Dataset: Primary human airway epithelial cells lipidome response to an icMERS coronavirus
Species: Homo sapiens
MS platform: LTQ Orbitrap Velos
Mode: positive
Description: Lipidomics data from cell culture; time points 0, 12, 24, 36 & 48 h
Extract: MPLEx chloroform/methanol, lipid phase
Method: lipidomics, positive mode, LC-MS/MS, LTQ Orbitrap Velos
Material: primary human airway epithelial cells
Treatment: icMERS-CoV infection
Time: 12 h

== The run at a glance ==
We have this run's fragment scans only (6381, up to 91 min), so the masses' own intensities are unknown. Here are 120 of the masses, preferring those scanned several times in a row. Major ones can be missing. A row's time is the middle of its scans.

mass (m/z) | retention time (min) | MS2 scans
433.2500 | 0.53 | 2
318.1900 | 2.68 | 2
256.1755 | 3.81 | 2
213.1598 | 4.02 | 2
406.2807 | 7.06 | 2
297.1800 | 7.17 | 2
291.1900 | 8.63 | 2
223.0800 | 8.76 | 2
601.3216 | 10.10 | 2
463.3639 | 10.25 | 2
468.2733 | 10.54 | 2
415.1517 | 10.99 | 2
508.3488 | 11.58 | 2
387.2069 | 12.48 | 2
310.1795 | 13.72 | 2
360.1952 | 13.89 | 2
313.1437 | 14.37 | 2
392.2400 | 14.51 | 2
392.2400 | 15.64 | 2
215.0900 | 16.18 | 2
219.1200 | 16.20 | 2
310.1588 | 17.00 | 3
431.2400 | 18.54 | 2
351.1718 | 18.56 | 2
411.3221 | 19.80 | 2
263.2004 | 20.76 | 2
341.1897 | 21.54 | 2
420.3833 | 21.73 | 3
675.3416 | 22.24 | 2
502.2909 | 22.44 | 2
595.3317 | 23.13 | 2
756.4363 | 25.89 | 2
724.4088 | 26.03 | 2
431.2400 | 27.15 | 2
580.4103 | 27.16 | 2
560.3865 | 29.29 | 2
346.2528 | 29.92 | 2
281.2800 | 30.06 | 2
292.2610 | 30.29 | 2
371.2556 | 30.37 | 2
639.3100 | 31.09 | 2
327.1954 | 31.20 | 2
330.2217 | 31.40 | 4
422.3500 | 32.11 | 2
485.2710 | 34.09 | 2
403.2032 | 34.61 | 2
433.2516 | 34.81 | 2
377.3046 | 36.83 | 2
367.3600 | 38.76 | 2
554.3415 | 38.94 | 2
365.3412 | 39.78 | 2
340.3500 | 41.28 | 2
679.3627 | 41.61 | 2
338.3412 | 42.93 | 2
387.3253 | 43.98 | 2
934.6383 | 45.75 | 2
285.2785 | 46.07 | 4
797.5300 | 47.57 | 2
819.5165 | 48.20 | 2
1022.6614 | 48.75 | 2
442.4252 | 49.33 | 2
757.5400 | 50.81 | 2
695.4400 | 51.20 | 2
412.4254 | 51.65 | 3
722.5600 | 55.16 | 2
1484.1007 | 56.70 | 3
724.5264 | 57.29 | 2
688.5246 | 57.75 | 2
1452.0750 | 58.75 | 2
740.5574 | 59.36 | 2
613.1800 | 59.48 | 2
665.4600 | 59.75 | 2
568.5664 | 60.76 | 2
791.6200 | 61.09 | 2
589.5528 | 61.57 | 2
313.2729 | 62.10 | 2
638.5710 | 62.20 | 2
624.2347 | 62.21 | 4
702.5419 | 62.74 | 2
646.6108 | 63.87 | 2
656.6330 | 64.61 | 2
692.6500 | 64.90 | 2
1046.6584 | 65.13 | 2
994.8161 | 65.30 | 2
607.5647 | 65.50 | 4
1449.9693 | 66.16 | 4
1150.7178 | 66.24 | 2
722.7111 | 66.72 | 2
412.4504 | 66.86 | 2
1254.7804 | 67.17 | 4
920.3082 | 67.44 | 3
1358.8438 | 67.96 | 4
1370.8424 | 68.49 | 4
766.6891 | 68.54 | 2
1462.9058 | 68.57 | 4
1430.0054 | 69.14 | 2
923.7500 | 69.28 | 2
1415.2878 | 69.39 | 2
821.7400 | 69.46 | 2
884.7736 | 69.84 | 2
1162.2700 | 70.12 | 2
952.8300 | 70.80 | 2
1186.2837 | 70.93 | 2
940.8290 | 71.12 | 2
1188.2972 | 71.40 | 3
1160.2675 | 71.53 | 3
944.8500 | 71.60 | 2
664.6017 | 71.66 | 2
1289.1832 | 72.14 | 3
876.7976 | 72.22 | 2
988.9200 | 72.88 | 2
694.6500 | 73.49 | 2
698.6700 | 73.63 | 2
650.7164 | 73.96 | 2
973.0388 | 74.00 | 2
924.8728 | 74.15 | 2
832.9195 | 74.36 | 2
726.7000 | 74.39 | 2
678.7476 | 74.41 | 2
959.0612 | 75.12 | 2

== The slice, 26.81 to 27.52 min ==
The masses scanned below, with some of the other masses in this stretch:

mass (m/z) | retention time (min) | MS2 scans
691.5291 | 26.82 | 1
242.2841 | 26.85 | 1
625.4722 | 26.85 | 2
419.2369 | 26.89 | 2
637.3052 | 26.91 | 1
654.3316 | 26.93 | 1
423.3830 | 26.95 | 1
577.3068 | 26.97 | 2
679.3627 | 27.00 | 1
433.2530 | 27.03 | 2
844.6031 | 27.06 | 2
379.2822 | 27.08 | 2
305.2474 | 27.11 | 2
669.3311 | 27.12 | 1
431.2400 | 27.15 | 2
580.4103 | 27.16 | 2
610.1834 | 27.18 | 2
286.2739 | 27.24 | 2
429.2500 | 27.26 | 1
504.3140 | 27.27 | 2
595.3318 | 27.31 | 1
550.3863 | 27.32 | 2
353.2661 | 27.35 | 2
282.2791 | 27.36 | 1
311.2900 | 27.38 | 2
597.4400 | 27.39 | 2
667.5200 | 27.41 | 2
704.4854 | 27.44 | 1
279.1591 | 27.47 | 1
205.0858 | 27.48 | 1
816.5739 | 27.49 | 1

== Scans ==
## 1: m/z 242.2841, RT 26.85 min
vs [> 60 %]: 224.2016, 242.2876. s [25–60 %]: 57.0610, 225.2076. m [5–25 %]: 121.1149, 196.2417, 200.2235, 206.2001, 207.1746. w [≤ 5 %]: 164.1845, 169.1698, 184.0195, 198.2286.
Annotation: Precursor loses C2H6O to 196.2417.

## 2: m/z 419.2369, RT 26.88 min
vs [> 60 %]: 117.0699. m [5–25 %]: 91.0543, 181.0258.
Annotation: Small ions: 117.0699 C9H9+, 91.0543 C7H7+. Ranked ion formulas (unconfirmed): C19H35N2O8+ 0.14.

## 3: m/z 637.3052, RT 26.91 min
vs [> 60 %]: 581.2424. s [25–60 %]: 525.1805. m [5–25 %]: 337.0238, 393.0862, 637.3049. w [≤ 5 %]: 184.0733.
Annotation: Precursor loses C4H8 to 581.2424. Ranked ion formulas (unconfirmed): C29H49O15+ 0.75. Top candidate: [M+H]+ of C29H48O15. If C29H49O15+: assigned ions: 581.2424 C25H41O15+, 525.1805 C21H33O15+, 393.0862 C11H21O15+.

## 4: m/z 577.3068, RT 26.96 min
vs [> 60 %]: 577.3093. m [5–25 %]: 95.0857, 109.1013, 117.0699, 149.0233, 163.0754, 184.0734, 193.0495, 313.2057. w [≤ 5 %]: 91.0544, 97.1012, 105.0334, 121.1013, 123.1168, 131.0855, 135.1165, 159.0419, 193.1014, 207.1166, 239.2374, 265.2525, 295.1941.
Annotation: Small ions: 135.1165 C10H15+, 131.0855 C10H11+, 123.1168 C9H15+, 121.1013 C9H13+, 117.0699 C9H9+, 109.1013 C8H13+, 97.1012 C7H13+, 95.0857 C7H11+, 91.0544 C7H7+.

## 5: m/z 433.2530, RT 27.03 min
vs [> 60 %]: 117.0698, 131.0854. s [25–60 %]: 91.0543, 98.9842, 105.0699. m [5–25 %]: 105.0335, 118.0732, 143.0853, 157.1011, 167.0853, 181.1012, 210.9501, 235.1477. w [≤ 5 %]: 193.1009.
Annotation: Small ions: 157.1011 C12H13+, 143.0853 C11H11+, 131.0854 C10H11+, 117.0698 C9H9+, 105.0699 C8H9+, 91.0543 C7H7+. Ranked ion formulas (unconfirmed): C20H37N2O8+ 0.21.

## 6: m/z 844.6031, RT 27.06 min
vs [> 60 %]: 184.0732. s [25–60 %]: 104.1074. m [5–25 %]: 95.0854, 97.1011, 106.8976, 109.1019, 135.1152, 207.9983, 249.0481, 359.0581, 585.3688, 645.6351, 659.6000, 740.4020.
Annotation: Probably PS 40:2, C46H86NO10P, as [M+H]+.
Fragment ions:
- 95.0854: C7H11+
- 97.1011: C7H13+
- 104.1074: C5H14NO+
- 109.1019: C8H13+
- 184.0732: C5H15NO4P+
- 659.6000: C43H79O4+

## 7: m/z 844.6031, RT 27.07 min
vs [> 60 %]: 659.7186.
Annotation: Tentative composition C46H87NO10P+. A better scan would help confirm this. Much of the strong signal is not assigned to this ion.

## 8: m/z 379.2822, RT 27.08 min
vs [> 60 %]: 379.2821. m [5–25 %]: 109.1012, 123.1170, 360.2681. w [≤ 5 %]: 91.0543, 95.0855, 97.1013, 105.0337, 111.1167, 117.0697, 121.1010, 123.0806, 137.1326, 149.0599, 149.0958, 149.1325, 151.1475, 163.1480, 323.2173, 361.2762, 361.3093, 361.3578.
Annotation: Small ions: 163.1480 C12H19+, 151.1475 C11H19+, 149.1325 C11H17+, 137.1326 C10H17+, 123.1170 C9H15+, 123.0806 C8H11O+, 121.1010 C9H13+, 117.0697 C9H9+, 111.1167 C8H15+, 109.1012 C8H13+, 97.1013 C7H13+, 95.0855 C7H11+, 91.0543 C7H7+.

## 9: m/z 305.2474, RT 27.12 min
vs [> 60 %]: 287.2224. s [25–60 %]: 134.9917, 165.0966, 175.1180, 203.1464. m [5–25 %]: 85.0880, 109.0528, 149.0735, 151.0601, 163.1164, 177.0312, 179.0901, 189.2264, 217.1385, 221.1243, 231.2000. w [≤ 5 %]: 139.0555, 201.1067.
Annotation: Composition C20H33O2+; not identified further. A better scan would help confirm this. Much of the strong signal is not assigned to this ion.

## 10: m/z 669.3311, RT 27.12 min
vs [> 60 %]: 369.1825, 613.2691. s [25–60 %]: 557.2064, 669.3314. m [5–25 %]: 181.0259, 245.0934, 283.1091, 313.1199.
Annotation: Precursor loses C4H8 to 613.2691. Ranked ion formulas (unconfirmed): C41H46N2NaO5+ 0.19.

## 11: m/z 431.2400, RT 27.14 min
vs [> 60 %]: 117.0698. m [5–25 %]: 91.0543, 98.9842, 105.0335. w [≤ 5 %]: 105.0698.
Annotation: Small ions: 117.0698 C9H9+, 91.0543 C7H7+. Ranked ion formulas (unconfirmed): C18H40O9P+ 0.21.

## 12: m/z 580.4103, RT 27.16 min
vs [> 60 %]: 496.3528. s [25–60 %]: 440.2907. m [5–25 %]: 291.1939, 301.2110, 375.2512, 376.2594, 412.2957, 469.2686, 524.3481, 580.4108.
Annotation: Tentative composition C35H54N3O4+.
Fragment ions:
- 301.2110: C15H29N2O4+
- 376.2594: C21H34N3O3+
- 412.2957: C25H38N3O2+
- 440.2907: C26H38N3O3+
- 496.3528: C30H46N3O3+ (loss of C5H8O)
- 524.3481: C31H46N3O4+ (loss of C4H8)
- 580.4108: precursor

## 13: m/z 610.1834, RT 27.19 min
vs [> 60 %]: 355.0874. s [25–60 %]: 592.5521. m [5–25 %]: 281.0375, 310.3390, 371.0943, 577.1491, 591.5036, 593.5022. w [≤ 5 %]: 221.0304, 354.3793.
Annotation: Reads as siloxane background ion. A better scan would help confirm this.

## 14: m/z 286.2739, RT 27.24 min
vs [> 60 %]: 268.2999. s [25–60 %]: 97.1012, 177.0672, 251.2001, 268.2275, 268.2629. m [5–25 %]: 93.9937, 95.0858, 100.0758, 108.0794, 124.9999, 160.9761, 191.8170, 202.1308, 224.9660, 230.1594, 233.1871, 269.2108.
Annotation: Tentative composition C17H36NO2+.

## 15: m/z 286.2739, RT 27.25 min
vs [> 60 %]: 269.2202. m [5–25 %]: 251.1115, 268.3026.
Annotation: Tentative composition C17H36NO2+. Much of the strong signal is not assigned to this ion.

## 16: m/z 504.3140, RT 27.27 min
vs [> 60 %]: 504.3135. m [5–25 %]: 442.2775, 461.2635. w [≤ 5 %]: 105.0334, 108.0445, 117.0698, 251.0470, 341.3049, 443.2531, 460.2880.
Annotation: Small ions: 117.0698 C9H9+. Ranked ion formulas (unconfirmed): C25H46NO9+ 0.16.

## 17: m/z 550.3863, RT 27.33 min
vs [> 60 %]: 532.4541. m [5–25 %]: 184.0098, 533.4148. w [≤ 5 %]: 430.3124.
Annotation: Tentative composition C28H57NO7P+. Much of the strong signal is not assigned to this ion.

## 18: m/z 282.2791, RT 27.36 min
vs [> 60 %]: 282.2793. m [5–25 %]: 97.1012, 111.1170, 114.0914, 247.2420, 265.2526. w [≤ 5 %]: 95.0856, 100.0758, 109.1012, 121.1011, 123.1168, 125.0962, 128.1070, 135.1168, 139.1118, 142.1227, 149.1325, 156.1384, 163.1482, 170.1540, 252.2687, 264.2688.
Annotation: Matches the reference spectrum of FA 18:1 amide: C18H35NO, ion [M+H]+. Belongs to fatty acid amide.
Fragment ions:
- 95.0856: C7H11+
- 97.1012: C7H13+
- 100.0758: C5H10NO+
- 109.1012: C8H13+
- 111.1170: C8H15+
- 114.0914: C6H12NO+
- 121.1011: C9H13+
- 123.1168: C9H15+
- 125.0962: C8H13O+
- 128.1070: C7H14NO+
- 135.1168: C10H15+
- 139.1118: C9H15O+
- 142.1227: C8H16NO+
- 149.1325: C11H17+
- 156.1384: C9H18NO+
- 170.1540: C10H20NO+
- 247.2420: C18H31+ (loss of H2O + NH3)
- 265.2526: C18H33O+ (loss of NH3)
- 282.2793: precursor

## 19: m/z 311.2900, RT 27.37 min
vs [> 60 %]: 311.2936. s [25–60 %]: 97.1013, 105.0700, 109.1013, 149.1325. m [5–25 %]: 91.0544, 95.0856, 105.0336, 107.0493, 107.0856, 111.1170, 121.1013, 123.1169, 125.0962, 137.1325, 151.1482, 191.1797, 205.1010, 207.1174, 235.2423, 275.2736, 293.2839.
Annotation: Small ions: 111.1170 C8H15+, 109.1013 C8H13+, 107.0856 C8H11+, 107.0493 C7H7O+, 105.0700 C8H9+, 97.1013 C7H13+, 95.0856 C7H11+, 91.0544 C7H7+.

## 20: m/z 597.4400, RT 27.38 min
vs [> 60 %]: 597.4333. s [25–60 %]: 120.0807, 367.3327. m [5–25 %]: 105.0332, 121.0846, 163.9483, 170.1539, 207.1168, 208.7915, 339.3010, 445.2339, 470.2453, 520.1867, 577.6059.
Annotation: Small ions: 120.0807 C8H10N+. Ranked ion formulas (unconfirmed): C40H57N2O2+ 0.22.

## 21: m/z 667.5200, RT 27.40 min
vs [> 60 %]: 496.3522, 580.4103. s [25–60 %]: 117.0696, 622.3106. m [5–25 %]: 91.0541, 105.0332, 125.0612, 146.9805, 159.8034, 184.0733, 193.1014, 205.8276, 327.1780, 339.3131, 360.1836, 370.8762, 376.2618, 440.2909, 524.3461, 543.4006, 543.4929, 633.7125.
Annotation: Small ions: 117.0696 C9H9+, 91.0541 C7H7+.

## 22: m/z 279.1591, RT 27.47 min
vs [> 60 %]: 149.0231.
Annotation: C16H23O4+; most likely C16H22O4 as [M+H]+. No structure assigned. Class: Benzene and substituted derivatives.
Fragment ions:
- 149.0231: C8H5O3+

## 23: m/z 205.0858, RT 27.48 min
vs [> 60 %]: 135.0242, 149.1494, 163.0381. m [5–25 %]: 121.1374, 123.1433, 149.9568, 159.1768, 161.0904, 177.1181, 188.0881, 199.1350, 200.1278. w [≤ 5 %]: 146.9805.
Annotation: Tentative composition C12H13O3+.

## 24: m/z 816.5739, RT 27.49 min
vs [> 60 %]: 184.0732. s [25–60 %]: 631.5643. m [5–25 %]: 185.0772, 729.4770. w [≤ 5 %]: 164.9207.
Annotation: Lipid PS 38:2 (C44H82NO10P, [M+H]+); chains and positions are not fixed.
Fragment ions:
- 184.0732: C5H15NO4P+
- 631.5643: C41H75O4+

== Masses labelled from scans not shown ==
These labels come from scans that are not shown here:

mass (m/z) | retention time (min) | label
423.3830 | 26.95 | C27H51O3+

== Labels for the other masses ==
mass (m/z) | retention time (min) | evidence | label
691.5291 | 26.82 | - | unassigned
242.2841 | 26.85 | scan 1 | unassigned
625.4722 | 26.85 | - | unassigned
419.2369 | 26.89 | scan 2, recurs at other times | unassigned (perhaps background, or a peak's tail)
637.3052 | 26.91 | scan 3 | unassigned
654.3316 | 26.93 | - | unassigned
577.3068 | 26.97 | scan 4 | unassigned
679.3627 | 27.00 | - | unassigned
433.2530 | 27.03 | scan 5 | unassigned
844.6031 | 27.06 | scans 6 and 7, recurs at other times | likely PS 40:2, C46H86NO10P [M+H]+ (perhaps background, or a peak's tail)
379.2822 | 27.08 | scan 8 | unassigned
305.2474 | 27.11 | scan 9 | probably C20H33O2+ (the spectrum may be mixed)
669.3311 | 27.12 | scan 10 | unassigned
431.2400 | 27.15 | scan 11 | unassigned
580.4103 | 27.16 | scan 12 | tentatively C35H54N3O4+
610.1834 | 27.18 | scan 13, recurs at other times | probably a siloxane background ion (perhaps background, or a peak's tail)
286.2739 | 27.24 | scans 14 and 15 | tentatively C17H36NO2+
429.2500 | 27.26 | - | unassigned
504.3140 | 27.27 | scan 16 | unassigned
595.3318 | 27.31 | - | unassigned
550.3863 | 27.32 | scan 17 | tentatively C28H57NO7P+ (the spectrum may be mixed)
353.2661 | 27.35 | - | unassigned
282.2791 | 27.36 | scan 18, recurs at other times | putatively FA 18:1 amide, C18H35NO [M+H]+, usually a lab contaminant (perhaps background, or a peak's tail)
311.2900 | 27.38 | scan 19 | unassigned
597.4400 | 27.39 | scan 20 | unassigned
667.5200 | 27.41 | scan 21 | unassigned
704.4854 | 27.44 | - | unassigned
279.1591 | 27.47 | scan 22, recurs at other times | probably C16H22O4 [M+H]+ (perhaps background, or a peak's tail)
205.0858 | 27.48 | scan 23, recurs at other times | tentatively C12H13O3+ (perhaps background, or a peak's tail)
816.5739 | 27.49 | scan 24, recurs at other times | PS 38:2, C44H82NO10P [M+H]+ (perhaps background, or a peak's tail)